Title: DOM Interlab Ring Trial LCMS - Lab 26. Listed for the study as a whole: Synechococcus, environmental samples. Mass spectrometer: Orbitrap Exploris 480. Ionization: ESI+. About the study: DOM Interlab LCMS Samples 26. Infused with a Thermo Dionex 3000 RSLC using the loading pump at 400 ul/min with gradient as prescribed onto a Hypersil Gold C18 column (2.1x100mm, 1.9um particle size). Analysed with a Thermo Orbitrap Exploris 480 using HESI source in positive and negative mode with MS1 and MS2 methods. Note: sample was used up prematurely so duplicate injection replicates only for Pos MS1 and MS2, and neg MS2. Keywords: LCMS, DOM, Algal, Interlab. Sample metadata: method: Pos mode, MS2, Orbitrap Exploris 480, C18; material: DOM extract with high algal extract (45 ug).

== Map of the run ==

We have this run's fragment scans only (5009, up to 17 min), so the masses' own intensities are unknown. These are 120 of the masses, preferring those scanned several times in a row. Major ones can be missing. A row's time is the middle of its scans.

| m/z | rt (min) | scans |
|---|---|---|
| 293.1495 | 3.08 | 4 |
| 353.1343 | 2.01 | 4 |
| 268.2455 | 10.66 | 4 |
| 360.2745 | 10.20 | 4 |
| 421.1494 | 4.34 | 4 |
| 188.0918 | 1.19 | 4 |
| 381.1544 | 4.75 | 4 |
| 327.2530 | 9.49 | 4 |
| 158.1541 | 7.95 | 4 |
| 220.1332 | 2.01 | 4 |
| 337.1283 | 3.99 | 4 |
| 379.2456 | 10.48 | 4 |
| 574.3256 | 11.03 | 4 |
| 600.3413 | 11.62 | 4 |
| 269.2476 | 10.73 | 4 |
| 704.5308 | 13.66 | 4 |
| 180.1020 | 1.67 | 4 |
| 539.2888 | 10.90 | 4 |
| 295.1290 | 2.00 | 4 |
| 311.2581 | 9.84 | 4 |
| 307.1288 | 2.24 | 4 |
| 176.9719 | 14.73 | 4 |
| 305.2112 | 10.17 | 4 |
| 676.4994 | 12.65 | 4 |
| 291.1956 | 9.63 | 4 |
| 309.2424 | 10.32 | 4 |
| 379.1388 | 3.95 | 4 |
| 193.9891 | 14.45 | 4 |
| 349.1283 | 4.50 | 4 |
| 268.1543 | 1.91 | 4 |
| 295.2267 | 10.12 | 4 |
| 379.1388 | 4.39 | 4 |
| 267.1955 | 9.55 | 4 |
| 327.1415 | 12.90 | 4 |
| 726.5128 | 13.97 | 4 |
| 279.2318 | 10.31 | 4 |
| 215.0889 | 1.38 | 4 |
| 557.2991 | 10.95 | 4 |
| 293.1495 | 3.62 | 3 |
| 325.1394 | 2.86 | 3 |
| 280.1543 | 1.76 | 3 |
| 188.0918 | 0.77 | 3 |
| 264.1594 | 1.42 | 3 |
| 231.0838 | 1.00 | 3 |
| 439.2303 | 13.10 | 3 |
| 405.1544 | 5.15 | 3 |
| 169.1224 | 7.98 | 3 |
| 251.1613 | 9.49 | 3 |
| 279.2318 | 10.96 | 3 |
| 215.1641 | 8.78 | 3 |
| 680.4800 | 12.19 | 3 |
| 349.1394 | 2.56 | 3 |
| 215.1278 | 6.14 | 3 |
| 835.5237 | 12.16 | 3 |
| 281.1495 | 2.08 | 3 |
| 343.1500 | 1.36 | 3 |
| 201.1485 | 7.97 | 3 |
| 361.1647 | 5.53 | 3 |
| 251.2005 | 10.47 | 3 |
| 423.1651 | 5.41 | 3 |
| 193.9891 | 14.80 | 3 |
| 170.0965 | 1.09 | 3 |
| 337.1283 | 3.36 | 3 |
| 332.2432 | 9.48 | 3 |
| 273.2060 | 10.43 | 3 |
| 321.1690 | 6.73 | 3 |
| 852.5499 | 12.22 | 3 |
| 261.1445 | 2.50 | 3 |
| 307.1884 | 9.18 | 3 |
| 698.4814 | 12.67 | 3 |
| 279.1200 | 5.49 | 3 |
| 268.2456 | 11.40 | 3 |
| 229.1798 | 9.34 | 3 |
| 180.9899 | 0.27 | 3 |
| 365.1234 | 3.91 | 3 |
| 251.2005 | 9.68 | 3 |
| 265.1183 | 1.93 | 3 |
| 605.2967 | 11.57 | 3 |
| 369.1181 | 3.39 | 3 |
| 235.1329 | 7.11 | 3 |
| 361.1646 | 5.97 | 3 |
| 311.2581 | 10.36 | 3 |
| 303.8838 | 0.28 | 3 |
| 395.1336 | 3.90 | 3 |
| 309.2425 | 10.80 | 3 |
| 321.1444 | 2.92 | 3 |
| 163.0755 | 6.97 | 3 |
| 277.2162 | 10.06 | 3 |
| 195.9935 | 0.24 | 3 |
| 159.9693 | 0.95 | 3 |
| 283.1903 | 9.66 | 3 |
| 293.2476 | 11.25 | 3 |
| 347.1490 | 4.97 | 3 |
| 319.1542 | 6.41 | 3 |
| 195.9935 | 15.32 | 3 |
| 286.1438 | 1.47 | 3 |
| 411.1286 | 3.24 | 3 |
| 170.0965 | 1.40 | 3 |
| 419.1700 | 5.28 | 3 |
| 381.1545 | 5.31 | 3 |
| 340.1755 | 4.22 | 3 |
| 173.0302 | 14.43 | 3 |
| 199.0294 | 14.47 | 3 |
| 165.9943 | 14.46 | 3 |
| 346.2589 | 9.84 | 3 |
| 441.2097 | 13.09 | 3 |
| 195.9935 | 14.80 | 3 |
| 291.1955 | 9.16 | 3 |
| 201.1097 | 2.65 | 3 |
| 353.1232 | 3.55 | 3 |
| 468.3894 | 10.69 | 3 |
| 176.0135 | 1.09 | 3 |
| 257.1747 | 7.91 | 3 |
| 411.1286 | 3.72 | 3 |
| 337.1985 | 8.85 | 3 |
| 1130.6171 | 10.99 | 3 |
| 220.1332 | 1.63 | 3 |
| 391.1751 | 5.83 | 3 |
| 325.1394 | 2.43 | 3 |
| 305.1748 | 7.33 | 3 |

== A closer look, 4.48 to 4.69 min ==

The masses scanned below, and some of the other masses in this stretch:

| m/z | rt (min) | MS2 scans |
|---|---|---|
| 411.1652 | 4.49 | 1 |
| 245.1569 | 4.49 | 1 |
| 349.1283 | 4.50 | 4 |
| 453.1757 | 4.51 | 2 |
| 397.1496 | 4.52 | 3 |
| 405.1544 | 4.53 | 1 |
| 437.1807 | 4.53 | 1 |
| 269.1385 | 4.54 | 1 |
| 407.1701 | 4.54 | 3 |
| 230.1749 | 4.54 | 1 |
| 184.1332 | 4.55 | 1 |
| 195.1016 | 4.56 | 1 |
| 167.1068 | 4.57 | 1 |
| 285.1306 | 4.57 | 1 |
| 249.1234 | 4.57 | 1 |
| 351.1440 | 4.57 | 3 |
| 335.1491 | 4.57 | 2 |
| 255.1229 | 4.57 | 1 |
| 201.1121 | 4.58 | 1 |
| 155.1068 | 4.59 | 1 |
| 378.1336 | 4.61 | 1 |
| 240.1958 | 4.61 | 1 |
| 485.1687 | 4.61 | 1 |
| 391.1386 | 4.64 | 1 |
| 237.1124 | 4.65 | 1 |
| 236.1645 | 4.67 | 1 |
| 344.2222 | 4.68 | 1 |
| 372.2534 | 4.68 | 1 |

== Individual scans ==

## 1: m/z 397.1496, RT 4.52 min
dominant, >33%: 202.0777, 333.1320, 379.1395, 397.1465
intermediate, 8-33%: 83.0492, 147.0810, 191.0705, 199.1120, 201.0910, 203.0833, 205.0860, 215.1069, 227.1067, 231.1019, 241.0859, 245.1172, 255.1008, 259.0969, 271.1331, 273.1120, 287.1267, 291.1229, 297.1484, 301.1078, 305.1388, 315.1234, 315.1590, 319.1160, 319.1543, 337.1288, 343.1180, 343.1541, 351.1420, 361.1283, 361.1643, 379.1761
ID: Composition C19H25O9+; not identified further.

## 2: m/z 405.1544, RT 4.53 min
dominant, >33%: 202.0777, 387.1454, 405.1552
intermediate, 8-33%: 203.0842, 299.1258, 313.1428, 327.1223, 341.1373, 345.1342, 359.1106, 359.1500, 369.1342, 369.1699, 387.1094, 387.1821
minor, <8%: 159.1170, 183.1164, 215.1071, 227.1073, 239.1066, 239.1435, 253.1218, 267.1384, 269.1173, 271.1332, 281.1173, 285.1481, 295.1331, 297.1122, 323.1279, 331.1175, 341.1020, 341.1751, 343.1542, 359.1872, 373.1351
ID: Likely formula C21H24O8 ([M+H]+, ion C21H25O8+).

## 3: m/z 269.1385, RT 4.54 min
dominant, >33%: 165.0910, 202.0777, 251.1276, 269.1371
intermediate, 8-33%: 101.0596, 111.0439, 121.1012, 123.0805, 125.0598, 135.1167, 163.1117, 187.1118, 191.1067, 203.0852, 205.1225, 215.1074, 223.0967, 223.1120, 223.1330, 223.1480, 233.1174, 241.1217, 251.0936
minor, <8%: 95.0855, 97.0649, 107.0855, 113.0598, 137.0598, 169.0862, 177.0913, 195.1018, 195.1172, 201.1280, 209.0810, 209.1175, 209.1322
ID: Likely formula C14H20O5 ([M+H]+, ion C14H21O5+).

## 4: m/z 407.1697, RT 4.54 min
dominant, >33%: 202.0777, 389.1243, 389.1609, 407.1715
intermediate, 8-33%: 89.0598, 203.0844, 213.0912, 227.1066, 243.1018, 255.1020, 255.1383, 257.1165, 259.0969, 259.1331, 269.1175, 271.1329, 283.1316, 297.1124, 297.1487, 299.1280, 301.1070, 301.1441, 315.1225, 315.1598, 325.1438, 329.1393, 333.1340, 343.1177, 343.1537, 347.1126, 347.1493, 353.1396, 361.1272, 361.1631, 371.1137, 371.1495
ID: Likely formula C21H26O8 ([M+H]+, ion C21H27O8+).

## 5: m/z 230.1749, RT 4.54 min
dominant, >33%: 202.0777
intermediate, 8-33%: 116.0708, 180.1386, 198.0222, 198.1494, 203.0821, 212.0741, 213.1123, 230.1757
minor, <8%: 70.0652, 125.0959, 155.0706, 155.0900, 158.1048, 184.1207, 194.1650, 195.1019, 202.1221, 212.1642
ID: Best ion formula, uncertain: C12H24NO3+. The call may need more than this one scan.

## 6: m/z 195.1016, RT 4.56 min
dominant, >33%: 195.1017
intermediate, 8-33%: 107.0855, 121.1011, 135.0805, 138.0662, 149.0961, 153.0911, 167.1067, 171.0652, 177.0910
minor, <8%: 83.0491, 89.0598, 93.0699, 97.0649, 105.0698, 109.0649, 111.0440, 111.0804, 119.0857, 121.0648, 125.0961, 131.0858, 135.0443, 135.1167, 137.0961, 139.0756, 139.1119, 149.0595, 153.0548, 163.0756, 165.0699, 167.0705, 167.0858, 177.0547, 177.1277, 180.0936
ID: Composition C11H15O3+; not identified further.

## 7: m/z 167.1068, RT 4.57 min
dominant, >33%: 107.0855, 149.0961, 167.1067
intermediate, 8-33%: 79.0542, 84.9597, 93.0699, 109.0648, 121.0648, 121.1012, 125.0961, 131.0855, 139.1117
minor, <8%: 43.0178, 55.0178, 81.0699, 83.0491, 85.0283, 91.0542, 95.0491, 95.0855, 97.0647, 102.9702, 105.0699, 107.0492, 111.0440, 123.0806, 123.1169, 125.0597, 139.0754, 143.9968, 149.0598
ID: Composition C10H15O2+; not identified further.

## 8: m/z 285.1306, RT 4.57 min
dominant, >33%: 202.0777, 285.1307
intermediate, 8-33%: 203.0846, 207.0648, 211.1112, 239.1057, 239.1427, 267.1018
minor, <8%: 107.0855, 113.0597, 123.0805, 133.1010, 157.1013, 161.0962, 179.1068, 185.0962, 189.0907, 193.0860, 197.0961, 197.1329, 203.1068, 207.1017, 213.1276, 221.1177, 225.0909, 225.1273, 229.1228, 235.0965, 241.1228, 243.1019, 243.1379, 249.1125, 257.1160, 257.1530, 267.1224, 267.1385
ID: Fragments with one fitting formula: 157.1013 C12H13+, 107.0855 C8H11+.

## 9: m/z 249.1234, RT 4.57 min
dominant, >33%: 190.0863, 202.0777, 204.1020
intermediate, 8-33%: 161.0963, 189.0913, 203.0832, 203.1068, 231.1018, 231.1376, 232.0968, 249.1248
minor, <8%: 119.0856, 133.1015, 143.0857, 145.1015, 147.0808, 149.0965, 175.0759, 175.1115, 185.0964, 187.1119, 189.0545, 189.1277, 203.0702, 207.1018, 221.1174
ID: Best ion formula, uncertain: C13H17N2O3+. The call may need more than this one scan.

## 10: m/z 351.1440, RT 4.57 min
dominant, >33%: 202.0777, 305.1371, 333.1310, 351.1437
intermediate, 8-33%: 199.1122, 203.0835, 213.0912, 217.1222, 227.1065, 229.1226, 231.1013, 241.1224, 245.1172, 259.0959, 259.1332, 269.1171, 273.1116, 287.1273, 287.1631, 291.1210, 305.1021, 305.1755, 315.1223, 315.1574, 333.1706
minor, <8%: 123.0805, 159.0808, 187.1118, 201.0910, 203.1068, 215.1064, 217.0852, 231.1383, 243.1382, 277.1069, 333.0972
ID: Likely formula C18H22O7 ([M+H]+, ion C18H23O7+).

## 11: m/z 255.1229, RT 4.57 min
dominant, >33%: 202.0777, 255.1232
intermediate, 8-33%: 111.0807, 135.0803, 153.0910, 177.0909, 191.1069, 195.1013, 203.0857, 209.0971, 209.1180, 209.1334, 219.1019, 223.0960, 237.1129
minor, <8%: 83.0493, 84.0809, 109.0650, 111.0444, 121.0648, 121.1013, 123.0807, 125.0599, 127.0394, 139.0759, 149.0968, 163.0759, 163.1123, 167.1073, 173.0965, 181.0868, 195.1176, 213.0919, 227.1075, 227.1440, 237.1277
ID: Likely formula C13H18O5 ([M+H]+, ion C13H19O5+).

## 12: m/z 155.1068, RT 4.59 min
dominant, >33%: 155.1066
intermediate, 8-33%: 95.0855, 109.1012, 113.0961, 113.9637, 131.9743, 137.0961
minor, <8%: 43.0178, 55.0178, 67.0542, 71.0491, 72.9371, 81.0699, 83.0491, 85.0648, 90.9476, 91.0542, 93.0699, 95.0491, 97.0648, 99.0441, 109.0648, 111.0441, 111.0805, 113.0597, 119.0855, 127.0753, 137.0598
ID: Composition C9H15O2+; not identified further.

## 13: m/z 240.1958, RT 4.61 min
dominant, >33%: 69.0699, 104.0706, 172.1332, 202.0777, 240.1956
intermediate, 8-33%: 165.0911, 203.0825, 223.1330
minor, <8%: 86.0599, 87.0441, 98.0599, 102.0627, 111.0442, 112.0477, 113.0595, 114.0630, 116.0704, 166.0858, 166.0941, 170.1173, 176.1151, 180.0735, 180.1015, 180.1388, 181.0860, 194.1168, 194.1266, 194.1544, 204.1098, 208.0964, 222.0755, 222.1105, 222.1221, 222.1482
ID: Best ion formula, uncertain: C14H26NO2+.

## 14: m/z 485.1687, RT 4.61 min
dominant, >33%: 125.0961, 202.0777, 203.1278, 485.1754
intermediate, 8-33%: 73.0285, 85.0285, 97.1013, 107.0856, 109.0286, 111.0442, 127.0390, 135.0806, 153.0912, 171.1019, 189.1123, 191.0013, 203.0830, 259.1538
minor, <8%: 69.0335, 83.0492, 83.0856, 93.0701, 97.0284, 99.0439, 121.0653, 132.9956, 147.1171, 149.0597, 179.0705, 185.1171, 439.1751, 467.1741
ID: Tentative formulas, best first: C19H33O12S+, score 0.12. Fragments with one fitting formula: 127.0390 C6H7O3+, 125.0961 C8H13O+, 111.0442 C6H7O2+, 109.0286 C6H5O2+, 97.1013 C7H13+.

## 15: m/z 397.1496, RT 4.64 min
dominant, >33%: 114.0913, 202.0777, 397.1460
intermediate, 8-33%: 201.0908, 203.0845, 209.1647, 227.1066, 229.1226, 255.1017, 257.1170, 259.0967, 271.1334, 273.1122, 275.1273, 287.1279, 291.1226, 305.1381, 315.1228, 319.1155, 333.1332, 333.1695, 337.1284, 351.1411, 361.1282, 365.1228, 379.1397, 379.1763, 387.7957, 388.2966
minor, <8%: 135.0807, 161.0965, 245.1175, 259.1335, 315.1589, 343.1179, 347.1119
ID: Composition C19H25O9+; not identified further.

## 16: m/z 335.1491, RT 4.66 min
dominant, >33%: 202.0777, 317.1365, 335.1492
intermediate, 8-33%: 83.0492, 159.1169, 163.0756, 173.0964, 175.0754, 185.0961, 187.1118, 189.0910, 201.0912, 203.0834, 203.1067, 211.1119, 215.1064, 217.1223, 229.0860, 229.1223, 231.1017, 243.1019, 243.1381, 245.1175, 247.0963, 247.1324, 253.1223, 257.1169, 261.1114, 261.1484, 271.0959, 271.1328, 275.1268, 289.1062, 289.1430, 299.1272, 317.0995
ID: Composition C18H23O6+; not identified further.

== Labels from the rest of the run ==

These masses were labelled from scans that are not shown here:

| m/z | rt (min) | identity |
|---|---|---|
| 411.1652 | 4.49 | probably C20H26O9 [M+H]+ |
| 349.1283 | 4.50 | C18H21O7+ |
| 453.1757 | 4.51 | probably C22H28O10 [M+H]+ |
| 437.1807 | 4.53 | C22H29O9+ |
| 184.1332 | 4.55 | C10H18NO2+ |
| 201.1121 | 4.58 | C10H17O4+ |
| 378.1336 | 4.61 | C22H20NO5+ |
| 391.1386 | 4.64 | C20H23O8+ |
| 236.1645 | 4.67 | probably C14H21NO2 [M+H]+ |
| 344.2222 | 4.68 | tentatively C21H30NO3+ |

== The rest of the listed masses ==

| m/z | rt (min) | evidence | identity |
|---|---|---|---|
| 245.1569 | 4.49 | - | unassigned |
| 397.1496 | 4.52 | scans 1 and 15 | C19H25O9+ |
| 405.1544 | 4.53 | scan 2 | probably C21H24O8 [M+H]+ |
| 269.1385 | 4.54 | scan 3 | probably C14H20O5 [M+H]+ |
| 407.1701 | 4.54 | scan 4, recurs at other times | probably C21H26O8 [M+H]+ (perhaps background, or a peak's tail) |
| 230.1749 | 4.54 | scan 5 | tentatively C12H24NO3+ |
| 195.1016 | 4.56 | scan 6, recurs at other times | C11H15O3+ (perhaps background, or a peak's tail) |
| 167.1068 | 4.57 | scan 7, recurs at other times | C10H15O2+ (perhaps background, or a peak's tail) |
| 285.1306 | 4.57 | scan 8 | unassigned |
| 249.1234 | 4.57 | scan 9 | tentatively C13H17N2O3+ |
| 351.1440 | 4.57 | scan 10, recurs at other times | probably C18H22O7 [M+H]+ (perhaps background, or a peak's tail) |
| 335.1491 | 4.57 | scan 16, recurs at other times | C18H23O6+ (perhaps background, or a peak's tail) |
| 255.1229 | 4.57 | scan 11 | probably C13H18O5 [M+H]+ |
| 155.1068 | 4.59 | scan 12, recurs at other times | C9H15O2+ (perhaps background, or a peak's tail) |
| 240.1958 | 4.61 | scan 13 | tentatively C14H26NO2+ |
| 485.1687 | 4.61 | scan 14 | unassigned |
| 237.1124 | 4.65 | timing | probably [M+H-H2O]+ of the molecule that gives 255.1229 (C13H18O5) |
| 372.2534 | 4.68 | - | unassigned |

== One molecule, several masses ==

- At 4.57 min, 2 masses probably come from one molecule, C13H18O5: 255.1229 [M+H]+ and 237.1124 [M+H-H2O]+.